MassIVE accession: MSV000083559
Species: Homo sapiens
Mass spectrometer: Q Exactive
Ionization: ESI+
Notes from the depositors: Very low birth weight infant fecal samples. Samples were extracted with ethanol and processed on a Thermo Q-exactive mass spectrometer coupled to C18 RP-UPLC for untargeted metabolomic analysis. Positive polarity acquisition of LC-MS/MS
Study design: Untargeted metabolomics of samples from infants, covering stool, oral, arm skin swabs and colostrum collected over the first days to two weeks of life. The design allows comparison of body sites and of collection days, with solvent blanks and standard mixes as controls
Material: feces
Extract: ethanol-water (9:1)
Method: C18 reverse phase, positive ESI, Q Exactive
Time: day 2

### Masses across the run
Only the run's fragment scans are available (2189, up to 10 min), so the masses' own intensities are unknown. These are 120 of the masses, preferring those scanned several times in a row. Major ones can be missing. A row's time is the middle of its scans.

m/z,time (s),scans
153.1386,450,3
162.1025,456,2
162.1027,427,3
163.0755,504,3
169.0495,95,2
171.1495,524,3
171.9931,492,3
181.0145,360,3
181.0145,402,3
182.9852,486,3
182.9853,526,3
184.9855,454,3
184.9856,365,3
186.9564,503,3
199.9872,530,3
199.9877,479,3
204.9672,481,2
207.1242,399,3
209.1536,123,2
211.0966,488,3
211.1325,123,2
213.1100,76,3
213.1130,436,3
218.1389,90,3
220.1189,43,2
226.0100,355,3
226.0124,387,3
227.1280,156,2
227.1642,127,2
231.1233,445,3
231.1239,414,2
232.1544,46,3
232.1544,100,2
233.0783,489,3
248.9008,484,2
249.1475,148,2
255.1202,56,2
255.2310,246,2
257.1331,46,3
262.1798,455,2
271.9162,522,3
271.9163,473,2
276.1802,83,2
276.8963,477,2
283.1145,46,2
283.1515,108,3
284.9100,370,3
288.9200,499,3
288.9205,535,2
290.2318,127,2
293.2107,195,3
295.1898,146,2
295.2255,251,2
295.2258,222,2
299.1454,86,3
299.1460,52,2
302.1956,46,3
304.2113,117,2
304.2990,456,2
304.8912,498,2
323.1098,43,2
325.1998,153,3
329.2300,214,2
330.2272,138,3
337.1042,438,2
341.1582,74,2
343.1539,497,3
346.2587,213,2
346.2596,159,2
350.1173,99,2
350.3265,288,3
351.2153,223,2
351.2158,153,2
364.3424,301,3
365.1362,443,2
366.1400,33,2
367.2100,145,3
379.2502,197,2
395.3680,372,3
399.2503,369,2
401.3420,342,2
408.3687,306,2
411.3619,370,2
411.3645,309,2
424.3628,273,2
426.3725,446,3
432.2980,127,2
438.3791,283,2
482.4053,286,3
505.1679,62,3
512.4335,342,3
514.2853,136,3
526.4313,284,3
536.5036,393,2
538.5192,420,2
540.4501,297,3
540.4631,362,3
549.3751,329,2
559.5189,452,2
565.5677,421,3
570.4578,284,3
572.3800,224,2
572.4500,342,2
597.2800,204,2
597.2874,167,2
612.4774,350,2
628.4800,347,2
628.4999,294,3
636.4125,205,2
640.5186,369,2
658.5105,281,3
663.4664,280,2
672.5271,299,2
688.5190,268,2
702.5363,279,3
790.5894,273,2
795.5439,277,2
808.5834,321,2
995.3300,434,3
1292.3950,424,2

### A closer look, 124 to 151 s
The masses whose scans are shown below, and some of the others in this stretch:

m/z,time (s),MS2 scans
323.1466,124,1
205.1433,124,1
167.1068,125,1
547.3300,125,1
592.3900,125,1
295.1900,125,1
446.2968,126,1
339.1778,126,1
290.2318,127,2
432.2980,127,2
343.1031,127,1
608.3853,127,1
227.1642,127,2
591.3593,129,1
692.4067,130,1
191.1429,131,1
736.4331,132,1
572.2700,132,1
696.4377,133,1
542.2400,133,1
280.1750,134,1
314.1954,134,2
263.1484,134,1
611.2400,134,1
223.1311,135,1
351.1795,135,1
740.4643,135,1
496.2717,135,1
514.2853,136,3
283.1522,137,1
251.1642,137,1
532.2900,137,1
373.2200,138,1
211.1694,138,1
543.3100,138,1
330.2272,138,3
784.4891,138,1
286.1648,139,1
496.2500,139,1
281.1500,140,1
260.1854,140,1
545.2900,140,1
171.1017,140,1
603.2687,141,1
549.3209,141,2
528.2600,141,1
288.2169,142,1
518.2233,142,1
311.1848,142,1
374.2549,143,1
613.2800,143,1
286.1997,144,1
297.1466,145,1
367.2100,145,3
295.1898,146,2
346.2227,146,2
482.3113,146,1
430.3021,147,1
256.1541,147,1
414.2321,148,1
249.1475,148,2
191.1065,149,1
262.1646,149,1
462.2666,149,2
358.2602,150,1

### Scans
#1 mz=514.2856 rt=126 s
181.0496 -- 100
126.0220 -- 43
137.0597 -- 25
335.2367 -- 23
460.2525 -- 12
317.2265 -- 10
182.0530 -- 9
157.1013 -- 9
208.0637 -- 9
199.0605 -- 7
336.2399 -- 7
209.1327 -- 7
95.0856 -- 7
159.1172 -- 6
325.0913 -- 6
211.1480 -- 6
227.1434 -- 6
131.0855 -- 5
[M+H]+ of C26H43NO7S; a weak lead is CC(CCC(=O)NCCS(=O)(=O)O)C1CCC2C3C(O)CC4CC(O)CCC4(C)C3CC(=O)C12C or something close to it. A better scan would help confirm this. Confidence 0.52.
Fragment ions:
460.2525 C26H38NO4S+
335.2367 C24H31O+
317.2265 C24H29+
227.1434 C16H19O+
211.1480 C16H19+
209.1327 C16H17+
208.0637 C7H14NO4S+
199.0605 C9H11O5+
181.0496 C9H9O4+
159.1172 C12H15+
157.1013 C12H13+
137.0597 C8H9O2+
131.0855 C10H11+
126.0220 C2H8NO3S+
95.0856 C7H11+
Structure candidates for C26H43NO7S [M+H]+, most likely first:
CC(CCC(=O)NCCS(=O)(=O)O)C1CCC2C3C(O)CC4CC(O)CCC4(C)C3CC(=O)C12C, p=0.30
not listed, p=0.70

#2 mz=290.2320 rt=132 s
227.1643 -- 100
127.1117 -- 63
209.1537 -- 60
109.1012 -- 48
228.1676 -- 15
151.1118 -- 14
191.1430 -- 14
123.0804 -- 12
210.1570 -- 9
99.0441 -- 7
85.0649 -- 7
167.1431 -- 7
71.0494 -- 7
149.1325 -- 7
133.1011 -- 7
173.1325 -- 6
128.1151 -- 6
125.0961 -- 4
Ion C15H32NO4+, likely [M+NH4]+ of C15H28O4; structure open. Confidence 0.85.
Fragment ions:
227.1643 C13H23O3+
209.1537 C13H21O2+
191.1430 C13H19O+
173.1325 C13H17+
151.1118 C10H15O+
149.1325 C11H17+
133.1011 C10H13+
127.1117 C8H15O+
125.0961 C8H13O+
123.0804 C8H11O+
109.1012 C8H13+
99.0441 C5H7O2+
85.0649 C5H9O+
71.0494 C4H7O+

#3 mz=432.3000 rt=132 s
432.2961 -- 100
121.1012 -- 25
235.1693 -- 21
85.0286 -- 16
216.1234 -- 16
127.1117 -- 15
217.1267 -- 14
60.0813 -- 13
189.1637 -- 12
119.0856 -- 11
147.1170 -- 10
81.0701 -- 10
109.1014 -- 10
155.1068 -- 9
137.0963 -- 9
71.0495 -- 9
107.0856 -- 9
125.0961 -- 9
Low-mass fragments fit 147.1170 C11H15+, 119.0856 C9H11+, 109.1014 C8H13+, 107.0856 C8H11+, 85.0286 C4H5O2+, 81.0701 C6H9+, 60.0813 C3H10N+.

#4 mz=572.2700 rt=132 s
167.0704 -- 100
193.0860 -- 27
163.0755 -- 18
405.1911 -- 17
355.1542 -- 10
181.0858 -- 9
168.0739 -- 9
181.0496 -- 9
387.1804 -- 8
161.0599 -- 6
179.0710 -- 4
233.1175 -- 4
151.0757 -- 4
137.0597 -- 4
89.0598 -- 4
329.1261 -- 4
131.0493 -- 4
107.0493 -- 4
[M+NH4]+ of C27H38O12; a weak lead is Ssioriside, COc1cc(CC(CO)C(COC2OCC(O)C(O)C2O)Cc2cc(OC)c(O)c(OC)c2)cc(OC)c1O or something close to it. Confidence 0.68. Likely class: Lignan glycosides.
Fragment ions:
405.1911 C22H29O7+
233.1175 C14H17O3+
193.0860 C11H13O3+
181.0858 C10H13O3+
181.0496 C9H9O4+
179.0710 C10H11O3+
167.0704 C9H11O3+
163.0755 C10H11O2+
161.0599 C10H9O2+
151.0757 C9H11O2+
137.0597 C8H9O2+

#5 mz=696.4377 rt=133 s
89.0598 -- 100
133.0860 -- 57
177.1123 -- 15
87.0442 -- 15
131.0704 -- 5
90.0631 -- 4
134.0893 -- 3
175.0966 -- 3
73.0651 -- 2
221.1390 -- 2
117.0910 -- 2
Likely HO-PEG15-OH, OCCOCCOCCOCCOCCOCCOCCOCCOCCOCCOCCOCCOCCOCCOCCO (C30H62O16, [M+NH4]+). Confidence 0.89. Likely class: Organooxygen compounds.
Fragment ions:
177.1123 C8H17O4+ (*CCOCCOCCOCCO)
133.0860 C6H13O3+ (*CCOCCOCCO)
131.0704 C6H11O3+
89.0598 C4H9O2+ (*CCOCCO)
87.0442 C4H7O2+
Structure candidates for C30H62O16 [M+NH4]+, most likely first:
HO-PEG15-OH, OCCOCCOCCOCCOCCOCCOCCOCCOCCOCCOCCOCCOCCOCCOCCO, p=0.89
not listed, p=0.11

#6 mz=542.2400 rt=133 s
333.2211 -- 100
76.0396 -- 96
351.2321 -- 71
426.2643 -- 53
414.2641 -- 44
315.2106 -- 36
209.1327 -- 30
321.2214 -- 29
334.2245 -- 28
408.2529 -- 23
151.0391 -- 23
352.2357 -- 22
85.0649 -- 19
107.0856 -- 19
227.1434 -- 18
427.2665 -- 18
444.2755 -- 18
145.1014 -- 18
Low-mass fragments fit 145.1014 C11H13+, 107.0856 C8H11+, 76.0396 C2H6NO2+. Ranked ion formulas (unconfirmed): C26H40NO9S+, score 0.30.

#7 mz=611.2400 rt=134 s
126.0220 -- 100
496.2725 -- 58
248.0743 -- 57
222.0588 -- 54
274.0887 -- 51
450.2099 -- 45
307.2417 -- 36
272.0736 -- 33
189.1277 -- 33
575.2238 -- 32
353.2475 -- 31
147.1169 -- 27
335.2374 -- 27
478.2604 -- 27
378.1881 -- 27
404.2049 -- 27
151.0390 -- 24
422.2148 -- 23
Low-mass fragments fit 147.1169 C11H15+.

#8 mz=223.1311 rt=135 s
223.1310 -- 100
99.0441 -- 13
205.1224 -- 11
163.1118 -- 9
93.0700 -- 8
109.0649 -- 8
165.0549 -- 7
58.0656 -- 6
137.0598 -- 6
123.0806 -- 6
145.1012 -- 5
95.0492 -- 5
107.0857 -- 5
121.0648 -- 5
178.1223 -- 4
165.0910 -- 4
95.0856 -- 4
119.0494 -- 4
Low-mass fragments fit 145.1012 C11H13+, 107.0857 C8H11+, 95.0856 C7H11+, 93.0700 C7H9+, 58.0656 C3H8N+.

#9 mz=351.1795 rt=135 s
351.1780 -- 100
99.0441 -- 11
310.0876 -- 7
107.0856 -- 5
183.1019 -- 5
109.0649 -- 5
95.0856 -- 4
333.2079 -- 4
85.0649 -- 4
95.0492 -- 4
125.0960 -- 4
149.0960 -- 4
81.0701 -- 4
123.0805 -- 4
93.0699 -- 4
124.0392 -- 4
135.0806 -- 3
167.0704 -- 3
Ion C17H28NaO6+, likely [M+Na]+ of C17H28O6; structure open. A better scan would help confirm this. Confidence 0.71.
Fragment ions:
351.1780 C17H28NaO6+ precursor
183.1019 C10H15O3+
167.0704 C9H11O3+
149.0960 C10H13O+
135.0806 C9H11O+
125.0960 C8H13O+
123.0805 C8H11O+
109.0649 C7H9O+
107.0856 C8H11+
99.0441 C5H7O2+
95.0856 C7H11+
95.0492 C6H7O+
93.0699 C7H9+
85.0649 C5H9O+
81.0701 C6H9+

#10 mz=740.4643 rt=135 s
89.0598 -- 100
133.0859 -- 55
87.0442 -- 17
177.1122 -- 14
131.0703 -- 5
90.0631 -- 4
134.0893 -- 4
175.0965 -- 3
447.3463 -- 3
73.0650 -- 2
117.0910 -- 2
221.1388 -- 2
Likely HO-PEG16-OH, OCCOCCOCCOCCOCCOCCOCCOCCOCCOCCOCCOCCOCCOCCOCCOCCO (C32H66O17, [M+NH4]+). Confidence 0.84. Likely class: Organooxygen compounds.
Fragment ions:
177.1122 C8H17O4+ (*CCOCCOCCOCCO)
133.0859 C6H13O3+ (*CCOCCOCCO)
131.0703 C6H11O3+
89.0598 C4H9O2+ (*CCOCCO)
87.0442 C4H7O2+
Structure candidates for C32H66O17 [M+NH4]+, most likely first:
HO-PEG16-OH, OCCOCCOCCOCCOCCOCCOCCOCCOCCOCCOCCOCCOCCOCCOCCOCCO, p=0.84
not listed, p=0.16

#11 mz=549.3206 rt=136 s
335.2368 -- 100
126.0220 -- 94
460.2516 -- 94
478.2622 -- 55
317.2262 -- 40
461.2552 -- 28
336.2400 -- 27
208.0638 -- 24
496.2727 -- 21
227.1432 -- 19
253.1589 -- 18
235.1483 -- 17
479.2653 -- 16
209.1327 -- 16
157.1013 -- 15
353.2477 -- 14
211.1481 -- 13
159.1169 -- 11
Low-mass fragments fit 159.1169 C12H15+, 157.1013 C12H13+. Ranked ion formulas (unconfirmed): C26H49N2O8S+, score 0.21.

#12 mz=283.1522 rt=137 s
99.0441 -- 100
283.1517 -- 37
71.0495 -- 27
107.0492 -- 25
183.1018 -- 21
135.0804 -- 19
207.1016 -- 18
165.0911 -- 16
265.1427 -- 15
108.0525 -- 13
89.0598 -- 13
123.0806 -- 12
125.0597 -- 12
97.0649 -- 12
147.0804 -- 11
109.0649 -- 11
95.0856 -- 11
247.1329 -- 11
Precursor loses H2O to 265.1427. Ranked ion formulas (unconfirmed): C15H23O5+, score 0.78. Under C15H23O5+: assigned product ions: 265.1427 C15H21O4+, 247.1329 C15H19O3+, 207.1016 C12H15O3+, 183.1018 C10H15O3+, 165.0911 C10H13O2+, 147.0804 C10H11O+, 135.0804 C9H11O+, 125.0597 C7H9O2+, 123.0806 C8H11O+, 109.0649 C7H9O+, 107.0492 C7H7O+, 99.0441 C5H7O2+, 97.0649 C6H9O+, 95.0856 C7H11+, 89.0598 C4H9O2+, 71.0495 C4H7O+.

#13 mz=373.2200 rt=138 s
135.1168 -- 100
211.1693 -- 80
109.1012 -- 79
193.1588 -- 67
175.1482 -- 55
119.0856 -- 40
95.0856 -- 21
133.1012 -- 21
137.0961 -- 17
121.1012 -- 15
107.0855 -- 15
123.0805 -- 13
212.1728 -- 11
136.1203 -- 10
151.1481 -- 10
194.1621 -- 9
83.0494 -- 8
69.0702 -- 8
Ion C19H33O7+, likely [M+H]+ of C19H32O7; structure open. Confidence 0.98. Likely class: Fatty Acyls.
Fragment ions:
211.1693 C13H23O2+
193.1588 C13H21O+
175.1482 C13H19+
151.1481 C11H19+
137.0961 C9H13O+
135.1168 C10H15+
133.1012 C10H13+
123.0805 C8H11O+
119.0856 C9H11+
109.1012 C8H13+
107.0855 C8H11+
95.0856 C7H11+
83.0494 C5H7O+
69.0702 C5H9+
Structure candidates for C19H32O7 [M+H]+, most likely first:
CC1=CC(=O)CC(C)(C)C1CCC(C)OC1OC(CO)C(O)C(O)C1O, p=0.12
not listed, p=0.88

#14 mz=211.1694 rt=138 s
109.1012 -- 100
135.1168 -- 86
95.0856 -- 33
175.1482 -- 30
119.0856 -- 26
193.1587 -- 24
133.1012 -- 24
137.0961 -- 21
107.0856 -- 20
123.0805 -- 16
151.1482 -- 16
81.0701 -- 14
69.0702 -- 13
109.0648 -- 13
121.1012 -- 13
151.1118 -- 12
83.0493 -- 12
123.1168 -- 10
Ion C13H23O2+, likely [M+H]+ of C13H22O2; structure open. Confidence 0.83.
Fragment ions:
193.1587 C13H21O+
175.1482 C13H19+
151.1482 C11H19+
151.1118 C10H15O+
137.0961 C9H13O+
135.1168 C10H15+
133.1012 C10H13+
123.1168 C9H15+
123.0805 C8H11O+
109.1012 C8H13+
109.0648 C7H9O+
107.0856 C8H11+
95.0856 C7H11+
83.0493 C5H7O+
81.0701 C6H9+
69.0702 C5H9+

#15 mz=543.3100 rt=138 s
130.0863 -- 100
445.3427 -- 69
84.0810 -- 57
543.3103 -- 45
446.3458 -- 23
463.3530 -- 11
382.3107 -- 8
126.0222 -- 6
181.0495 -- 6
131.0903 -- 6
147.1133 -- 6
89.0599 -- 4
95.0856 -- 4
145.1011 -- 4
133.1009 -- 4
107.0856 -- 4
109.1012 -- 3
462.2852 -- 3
Precursor loses SO3 to 463.3530. Low-mass fragments fit 84.0810 C5H10N+. Ranked ion formulas (unconfirmed): C27H47N2O7S+, score 0.35.

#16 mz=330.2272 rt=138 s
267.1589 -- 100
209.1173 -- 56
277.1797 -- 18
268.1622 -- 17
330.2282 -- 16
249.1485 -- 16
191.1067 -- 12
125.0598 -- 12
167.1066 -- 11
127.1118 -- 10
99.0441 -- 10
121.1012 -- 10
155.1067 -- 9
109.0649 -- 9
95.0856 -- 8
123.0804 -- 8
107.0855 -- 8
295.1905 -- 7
Ion C17H32NO5+, likely [M+NH4]+ of C17H28O5; structure open. Confidence 0.84.
Fragment ions:
330.2282 C17H32NO5+ precursor
295.1905 C17H27O4+
277.1797 C17H25O3+
267.1589 C15H23O4+
249.1485 C15H21O3+
167.1066 C10H15O2+
155.1067 C9H15O2+
127.1118 C8H15O+
125.0598 C7H9O2+
123.0804 C8H11O+
109.0649 C7H9O+
107.0855 C8H11+
99.0441 C5H7O2+
95.0856 C7H11+
Structure candidates for C17H28O5 [M+NH4]+, most likely first:
Arteether, CCOC1OC2OC3(C)CCC4C(C)CCC(C1C)C24OO3, p=0.22
not listed, p=0.78

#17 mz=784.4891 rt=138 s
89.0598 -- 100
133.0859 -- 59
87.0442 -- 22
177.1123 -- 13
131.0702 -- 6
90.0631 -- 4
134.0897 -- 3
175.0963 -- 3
Likely HO-PEG17-OH, OCCOCCOCCOCCOCCOCCOCCOCCOCCOCCOCCOCCOCCOCCOCCOCCOCCO (C34H70O18, [M+NH4]+). Confidence 0.87. Likely class: Organooxygen compounds.
Fragment ions:
177.1123 C8H17O4+ (*CCOCCOCCOCCO)
133.0859 C6H13O3+ (*CCOCCOCCO)
131.0702 C6H11O3+
89.0598 C4H9O2+ (*CCOCCO)
87.0442 C4H7O2+
Structure candidates for C34H70O18 [M+NH4]+, most likely first:
HO-PEG17-OH, OCCOCCOCCOCCOCCOCCOCCOCCOCCOCCOCCOCCOCCOCCOCCOCCOCCO, p=0.87
not listed, p=0.13

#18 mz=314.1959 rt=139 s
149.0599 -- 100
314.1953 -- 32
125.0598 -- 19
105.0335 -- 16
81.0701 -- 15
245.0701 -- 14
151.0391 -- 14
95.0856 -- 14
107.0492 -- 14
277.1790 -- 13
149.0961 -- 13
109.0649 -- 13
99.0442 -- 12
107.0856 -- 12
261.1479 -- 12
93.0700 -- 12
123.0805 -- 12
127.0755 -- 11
Tentative composition C16H28NO5+. Confidence 0.69.
Fragment ions:
314.1953 C16H28NO5+ precursor
261.1479 C16H21O3+
151.0391 C8H7O3+
149.0961 C10H13O+
149.0599 C9H9O2+
127.0755 C7H11O2+
125.0598 C7H9O2+
123.0805 C8H11O+
109.0649 C7H9O+
107.0856 C8H11+
107.0492 C7H7O+
105.0335 C7H5O+
99.0442 C5H7O2+
95.0856 C7H11+
93.0700 C7H9+
81.0701 C6H9+

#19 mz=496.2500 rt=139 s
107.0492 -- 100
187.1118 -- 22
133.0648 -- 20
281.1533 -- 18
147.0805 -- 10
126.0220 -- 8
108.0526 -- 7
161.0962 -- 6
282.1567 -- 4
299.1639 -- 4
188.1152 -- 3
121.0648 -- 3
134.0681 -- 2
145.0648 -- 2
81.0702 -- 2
[M+NH4]+ of C25H34O9; a weak lead is OCC1OC(OC(CCc2ccc(O)cc2)CC(O)CCc2ccc(O)cc2)C(O)C(O)C1O or something close to it. Confidence 0.52.
Fragment ions:
187.1118 C13H15O+
161.0962 C11H13O+
147.0805 C10H11O+
133.0648 C9H9O+
107.0492 C7H7O+

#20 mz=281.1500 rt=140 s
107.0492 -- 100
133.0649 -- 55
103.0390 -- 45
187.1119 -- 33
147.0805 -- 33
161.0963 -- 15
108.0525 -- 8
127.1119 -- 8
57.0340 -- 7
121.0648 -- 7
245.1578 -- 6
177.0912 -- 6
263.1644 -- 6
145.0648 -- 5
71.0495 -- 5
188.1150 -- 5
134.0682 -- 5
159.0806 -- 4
Low-mass fragments fit 103.0390 C4H7O3+, 57.0340 C3H5O+. Ranked ion formulas (unconfirmed): C14H21N2O4+, score 0.41.

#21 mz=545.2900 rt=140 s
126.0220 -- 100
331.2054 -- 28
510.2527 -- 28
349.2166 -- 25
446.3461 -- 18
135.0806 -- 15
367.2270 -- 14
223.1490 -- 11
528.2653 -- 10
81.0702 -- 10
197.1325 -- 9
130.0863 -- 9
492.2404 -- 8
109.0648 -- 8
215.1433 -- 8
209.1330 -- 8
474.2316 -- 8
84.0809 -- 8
Ion C26H45N2O8S+, likely [M+NH4]+ of C26H41NO8S; structure open. Confidence 0.88. Likely class: Steroids and steroid derivatives.
Fragment ions:
528.2653 C26H42NO8S+
510.2527 C26H40NO7S+
492.2404 C26H38NO6S+
474.2316 C26H36NO5S+
215.1433 C15H19O+
197.1325 C15H17+
135.0806 C9H11O+
130.0863 C6H12NO2+
126.0220 C2H8NO3S+
109.0648 C7H9O+
84.0809 C5H10N+
81.0702 C6H9+

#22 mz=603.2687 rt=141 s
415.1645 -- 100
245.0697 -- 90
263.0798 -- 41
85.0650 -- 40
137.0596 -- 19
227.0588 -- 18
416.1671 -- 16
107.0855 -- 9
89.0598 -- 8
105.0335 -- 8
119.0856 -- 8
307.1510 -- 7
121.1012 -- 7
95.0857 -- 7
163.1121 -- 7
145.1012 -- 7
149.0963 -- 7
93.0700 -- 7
Low-mass fragments fit 145.1012 C11H13+, 119.0856 C9H11+, 107.0855 C8H11+, 95.0857 C7H11+, 93.0700 C7H9+, 89.0598 C4H9O2+.

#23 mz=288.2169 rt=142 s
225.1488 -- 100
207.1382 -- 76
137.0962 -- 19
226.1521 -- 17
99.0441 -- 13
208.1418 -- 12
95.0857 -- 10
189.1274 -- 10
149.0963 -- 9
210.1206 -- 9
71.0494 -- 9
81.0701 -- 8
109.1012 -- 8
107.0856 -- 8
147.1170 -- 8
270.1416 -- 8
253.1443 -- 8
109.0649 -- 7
Ion C15H30NO4+, likely [M+NH4]+ of C15H26O4; structure open. Confidence 0.81.
Fragment ions:
225.1488 C13H21O3+
207.1382 C13H19O2+
189.1274 C13H17O+
149.0963 C10H13O+
147.1170 C11H15+
137.0962 C9H13O+
109.1012 C8H13+
109.0649 C7H9O+
107.0856 C8H11+
99.0441 C5H7O2+
95.0857 C7H11+
81.0701 C6H9+
71.0494 C4H7O+

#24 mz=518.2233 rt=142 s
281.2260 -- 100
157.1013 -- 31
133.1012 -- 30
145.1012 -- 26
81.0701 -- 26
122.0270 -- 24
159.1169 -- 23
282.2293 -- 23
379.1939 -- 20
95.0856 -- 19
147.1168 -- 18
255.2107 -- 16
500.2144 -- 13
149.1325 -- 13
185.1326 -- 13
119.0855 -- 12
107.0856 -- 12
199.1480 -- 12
Tentative composition C24H40NO7S2+. Confidence 0.50.
Fragment ions:
500.2144 C24H38NO6S2+
379.1939 C21H31O4S+
281.2260 C21H29+
255.2107 C19H27+
199.1480 C15H19+
185.1326 C14H17+
159.1169 C12H15+
157.1013 C12H13+
149.1325 C11H17+
147.1168 C11H15+
145.1012 C11H13+
133.1012 C10H13+
122.0270 C3H8NO2S+
119.0855 C9H11+
107.0856 C8H11+
95.0856 C7H11+
81.0701 C6H9+

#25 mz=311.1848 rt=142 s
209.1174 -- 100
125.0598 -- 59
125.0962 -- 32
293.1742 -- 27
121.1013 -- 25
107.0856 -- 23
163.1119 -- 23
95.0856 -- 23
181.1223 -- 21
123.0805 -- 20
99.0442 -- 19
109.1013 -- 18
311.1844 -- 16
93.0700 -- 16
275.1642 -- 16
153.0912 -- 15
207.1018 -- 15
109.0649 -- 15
Tentative composition C17H27O5+. A better scan would help confirm this. Confidence 0.77.
Fragment ions:
311.1844 C17H27O5+ precursor
293.1742 C17H25O4+
275.1642 C17H23O3+
209.1174 C12H17O3+
207.1018 C12H15O3+
181.1223 C11H17O2+
163.1119 C11H15O+
153.0912 C9H13O2+
125.0962 C8H13O+
125.0598 C7H9O2+
123.0805 C8H11O+
109.1013 C8H13+
109.0649 C7H9O+
107.0856 C8H11+
99.0442 C5H7O2+
95.0856 C7H11+
93.0700 C7H9+

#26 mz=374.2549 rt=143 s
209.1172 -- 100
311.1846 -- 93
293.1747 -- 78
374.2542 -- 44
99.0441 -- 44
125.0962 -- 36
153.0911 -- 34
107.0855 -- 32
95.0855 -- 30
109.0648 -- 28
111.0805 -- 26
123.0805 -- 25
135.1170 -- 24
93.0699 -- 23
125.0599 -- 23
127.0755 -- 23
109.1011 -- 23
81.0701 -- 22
Ion C19H36NO6+, likely [M+NH4]+ of C19H32O6; structure open. Confidence 0.85.
Fragment ions:
374.2542 C19H36NO6+ precursor
311.1846 C17H27O5+
293.1747 C17H25O4+
153.0911 C9H13O2+
135.1170 C10H15+
127.0755 C7H11O2+
125.0962 C8H13O+
125.0599 C7H9O2+
123.0805 C8H11O+
111.0805 C7H11O+
109.1011 C8H13+
109.0648 C7H9O+
107.0855 C8H11+
99.0441 C5H7O2+
95.0855 C7H11+
93.0699 C7H9+
81.0701 C6H9+

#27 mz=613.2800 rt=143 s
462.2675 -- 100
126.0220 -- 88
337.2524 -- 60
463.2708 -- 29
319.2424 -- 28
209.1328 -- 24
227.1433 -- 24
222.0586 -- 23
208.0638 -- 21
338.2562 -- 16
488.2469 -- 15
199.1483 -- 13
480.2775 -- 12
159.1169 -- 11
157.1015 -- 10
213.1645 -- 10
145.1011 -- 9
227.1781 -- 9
[M+NH4]+ of C26H45NO10S2; a weak lead is 3-Sulfocholyltaurine, CC(CCC(=O)NCCS(=O)(=O)O)C1CCC2C3C(O)CC4CC(OS(=O)(=O)O)CCC4(C)C3CC(O)C12C or something close to it. Confidence 0.52. Likely class: Steroids and steroid derivatives.
Fragment ions:
480.2775 C22H42NO10+
462.2675 C22H40NO9+
227.1781 C17H23+
227.1433 C16H19O+
222.0586 C11H12NO2S+
213.1645 C16H21+
208.0638 C7H14NO4S+
199.1483 C15H19+
159.1169 C12H15+
157.1015 C12H13+
145.1011 C11H13+
126.0220 C2H8NO3S+
Structure candidates for C26H45NO10S2 [M+NH4]+, most likely first:
3-Sulfocholyltaurine, CC(CCC(=O)NCCS(=O)(=O)O)C1CCC2C3C(O)CC4CC(OS(=O)(=O)O)CCC4(C)C3CC(O)C12C, p=0.19
CC(CCC(=O)NCCS(=O)(=O)O)C1CCC2C3C(OS(=O)(=O)O)CC4CC(O)CCC4(C)C3CC(O)C12C, p=0.10
not listed, p=0.71

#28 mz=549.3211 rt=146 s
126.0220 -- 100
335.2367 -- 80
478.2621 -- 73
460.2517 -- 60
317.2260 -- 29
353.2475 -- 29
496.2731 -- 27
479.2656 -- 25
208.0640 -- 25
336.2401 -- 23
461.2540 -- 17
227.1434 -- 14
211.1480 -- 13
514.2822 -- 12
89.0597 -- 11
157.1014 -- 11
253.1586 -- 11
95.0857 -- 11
Ion C26H49N2O8S+, likely [M+NH4]+ of C26H45NO8S; structure open. Confidence 0.78. Likely class: Steroids and steroid derivatives. A better scan would help confirm this.
Fragment ions:
514.2822 C26H44NO7S+
496.2731 C26H42NO6S+
478.2621 C26H40NO5S+
460.2517 C26H38NO4S+
317.2260 C16H33N2O2S+
227.1434 C16H19O+
211.1480 C16H19+
208.0640 C7H14NO4S+
157.1014 C12H13+
126.0220 C2H8NO3S+
95.0857 C7H11+
89.0597 C4H9O2+

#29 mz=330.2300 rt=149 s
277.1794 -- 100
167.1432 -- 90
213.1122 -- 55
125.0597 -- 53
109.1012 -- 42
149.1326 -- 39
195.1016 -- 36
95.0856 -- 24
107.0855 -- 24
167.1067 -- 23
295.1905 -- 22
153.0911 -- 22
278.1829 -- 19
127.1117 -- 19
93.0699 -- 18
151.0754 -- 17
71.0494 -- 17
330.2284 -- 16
Ion C17H32NO5+, likely [M+NH4]+ of C17H28O5; structure open. Confidence 0.90.
Fragment ions:
330.2284 C17H32NO5+ precursor
295.1905 C17H27O4+
277.1794 C17H25O3+
213.1122 C11H17O4+
167.1432 C11H19O+
167.1067 C10H15O2+
153.0911 C9H13O2+
151.0754 C9H11O2+
149.1326 C11H17+
127.1117 C8H15O+
125.0597 C7H9O2+
109.1012 C8H13+
107.0855 C8H11+
95.0856 C7H11+
93.0699 C7H9+
71.0494 C4H7O+

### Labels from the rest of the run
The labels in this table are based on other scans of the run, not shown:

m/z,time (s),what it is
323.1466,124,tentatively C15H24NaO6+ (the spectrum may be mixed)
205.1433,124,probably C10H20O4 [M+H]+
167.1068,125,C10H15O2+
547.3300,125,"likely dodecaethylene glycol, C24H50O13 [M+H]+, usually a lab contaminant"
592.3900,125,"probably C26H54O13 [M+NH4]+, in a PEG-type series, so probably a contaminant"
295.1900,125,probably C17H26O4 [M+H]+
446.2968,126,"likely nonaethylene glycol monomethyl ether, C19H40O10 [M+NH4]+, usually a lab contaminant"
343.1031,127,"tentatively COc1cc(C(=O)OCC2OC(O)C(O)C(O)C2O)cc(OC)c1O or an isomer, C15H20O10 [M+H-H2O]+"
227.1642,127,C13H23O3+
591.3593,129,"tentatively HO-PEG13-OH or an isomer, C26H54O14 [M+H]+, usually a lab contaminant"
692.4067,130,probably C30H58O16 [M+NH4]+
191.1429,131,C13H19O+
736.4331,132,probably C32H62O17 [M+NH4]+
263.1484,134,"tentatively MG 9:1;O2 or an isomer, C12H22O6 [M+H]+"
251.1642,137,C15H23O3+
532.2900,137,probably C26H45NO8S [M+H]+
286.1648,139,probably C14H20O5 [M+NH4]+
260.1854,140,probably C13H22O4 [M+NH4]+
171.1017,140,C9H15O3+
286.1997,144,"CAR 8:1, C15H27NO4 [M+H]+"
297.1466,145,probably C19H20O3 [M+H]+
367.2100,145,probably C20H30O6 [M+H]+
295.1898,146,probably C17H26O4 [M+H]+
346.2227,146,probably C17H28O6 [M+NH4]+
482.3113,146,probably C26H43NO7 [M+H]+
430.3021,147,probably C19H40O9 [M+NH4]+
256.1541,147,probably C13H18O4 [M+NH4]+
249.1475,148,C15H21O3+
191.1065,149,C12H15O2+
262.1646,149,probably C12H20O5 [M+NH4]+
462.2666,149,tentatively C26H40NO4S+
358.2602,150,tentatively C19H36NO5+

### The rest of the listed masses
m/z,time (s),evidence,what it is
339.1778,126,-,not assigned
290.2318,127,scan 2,probably C15H28O4 [M+NH4]+
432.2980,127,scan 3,not assigned
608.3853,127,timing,"probably [M+NH4]+ of the molecule that gives 591.3593 (tentatively HO-PEG13-OH or an isomer), usually a lab contaminant"
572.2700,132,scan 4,"tentatively Ssioriside or an isomer, C27H38O12 [M+NH4]+"
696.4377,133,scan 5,"likely HO-PEG15-OH, C30H62O16 [M+NH4]+, usually a lab contaminant"
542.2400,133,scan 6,not assigned
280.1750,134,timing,probably [M+NH4]+ of the molecule that gives 263.1484 (tentatively MG 9:1;O2 or an isomer)
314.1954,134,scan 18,tentatively C16H28NO5+
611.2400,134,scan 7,not assigned
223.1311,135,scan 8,not assigned
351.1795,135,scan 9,probably C17H28O6 [M+Na]+
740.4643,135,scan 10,"likely HO-PEG16-OH, C32H66O17 [M+NH4]+, usually a lab contaminant"
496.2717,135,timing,probably [M+H-H2O]+ of the molecule that gives 514.2853 (C26H43NO7S)
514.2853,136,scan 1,"tentatively CC(CCC(=O)NCCS(=O)(=O)O)C1CCC2C3C(O)CC4CC(O)CCC4(C)C3CC(=O)C12C or an isomer, C26H43NO7S [M+H]+"
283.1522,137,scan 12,not assigned
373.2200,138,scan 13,probably C19H32O7 [M+H]+
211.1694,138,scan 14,probably C13H22O2 [M+H]+
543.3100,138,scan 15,not assigned
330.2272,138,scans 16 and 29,probably C17H28O5 [M+NH4]+
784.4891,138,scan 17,"likely HO-PEG17-OH, C34H70O18 [M+NH4]+, usually a lab contaminant"
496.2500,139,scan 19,"tentatively OCC1OC(OC(CCc2ccc(O)cc2)CC(O)CCc2ccc(O)cc2)C(O)C(O)C1O or an isomer, C25H34O9 [M+NH4]+"
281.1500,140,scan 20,not assigned
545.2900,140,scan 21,probably C26H41NO8S [M+NH4]+
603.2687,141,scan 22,not assigned
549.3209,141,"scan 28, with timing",probably [M+NH4]+ of the molecule that gives 532.2900 (C26H45NO8S)
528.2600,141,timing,probably [M+H]+ of the molecule that gives 545.2900 (C26H41NO8S)
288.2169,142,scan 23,probably C15H26O4 [M+NH4]+
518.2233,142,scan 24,tentatively C24H40NO7S2+
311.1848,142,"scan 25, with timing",probably [M+H-H2O]+ of the molecule that gives 346.2227 (C17H28O6)
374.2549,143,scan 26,probably C19H32O6 [M+NH4]+
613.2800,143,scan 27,"tentatively 3-Sulfocholyltaurine or an isomer, C26H45NO10S2 [M+NH4]+"
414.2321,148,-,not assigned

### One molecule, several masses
- At 129 s, 2 masses probably come from one molecule, tentatively HO-PEG13-OH or an isomer (C26H54O14), usually a lab contaminant: 591.3593 [M+H]+ and 608.3853 [M+NH4]+.
- At 134 s, 2 masses probably come from one molecule, tentatively MG 9:1;O2 or an isomer (C12H22O6): 263.1484 [M+H]+ and 280.1750 [M+NH4]+.
- At 136 s, 2 masses probably come from one molecule, tentatively CC(CCC(=O)NCCS(=O)(=O)O)C1CCC2C3C(O)CC4CC(O)CCC4(C)C3CC(=O)C12C or an isomer (C26H43NO7S): 514.2853 [M+H]+ and 496.2717 [M+H-H2O]+.
- At 137 s, 2 masses probably come from one molecule, C26H45NO8S: 532.2900 [M+H]+ and 549.3209 [M+NH4]+.
- At 140 s, 2 masses probably come from one molecule, C26H41NO8S: 545.2900 [M+NH4]+ and 528.2600 [M+H]+.
- At 146 s, 2 masses probably come from one molecule, C17H28O6: 346.2227 [M+NH4]+ and 311.1848 [M+H-H2O]+.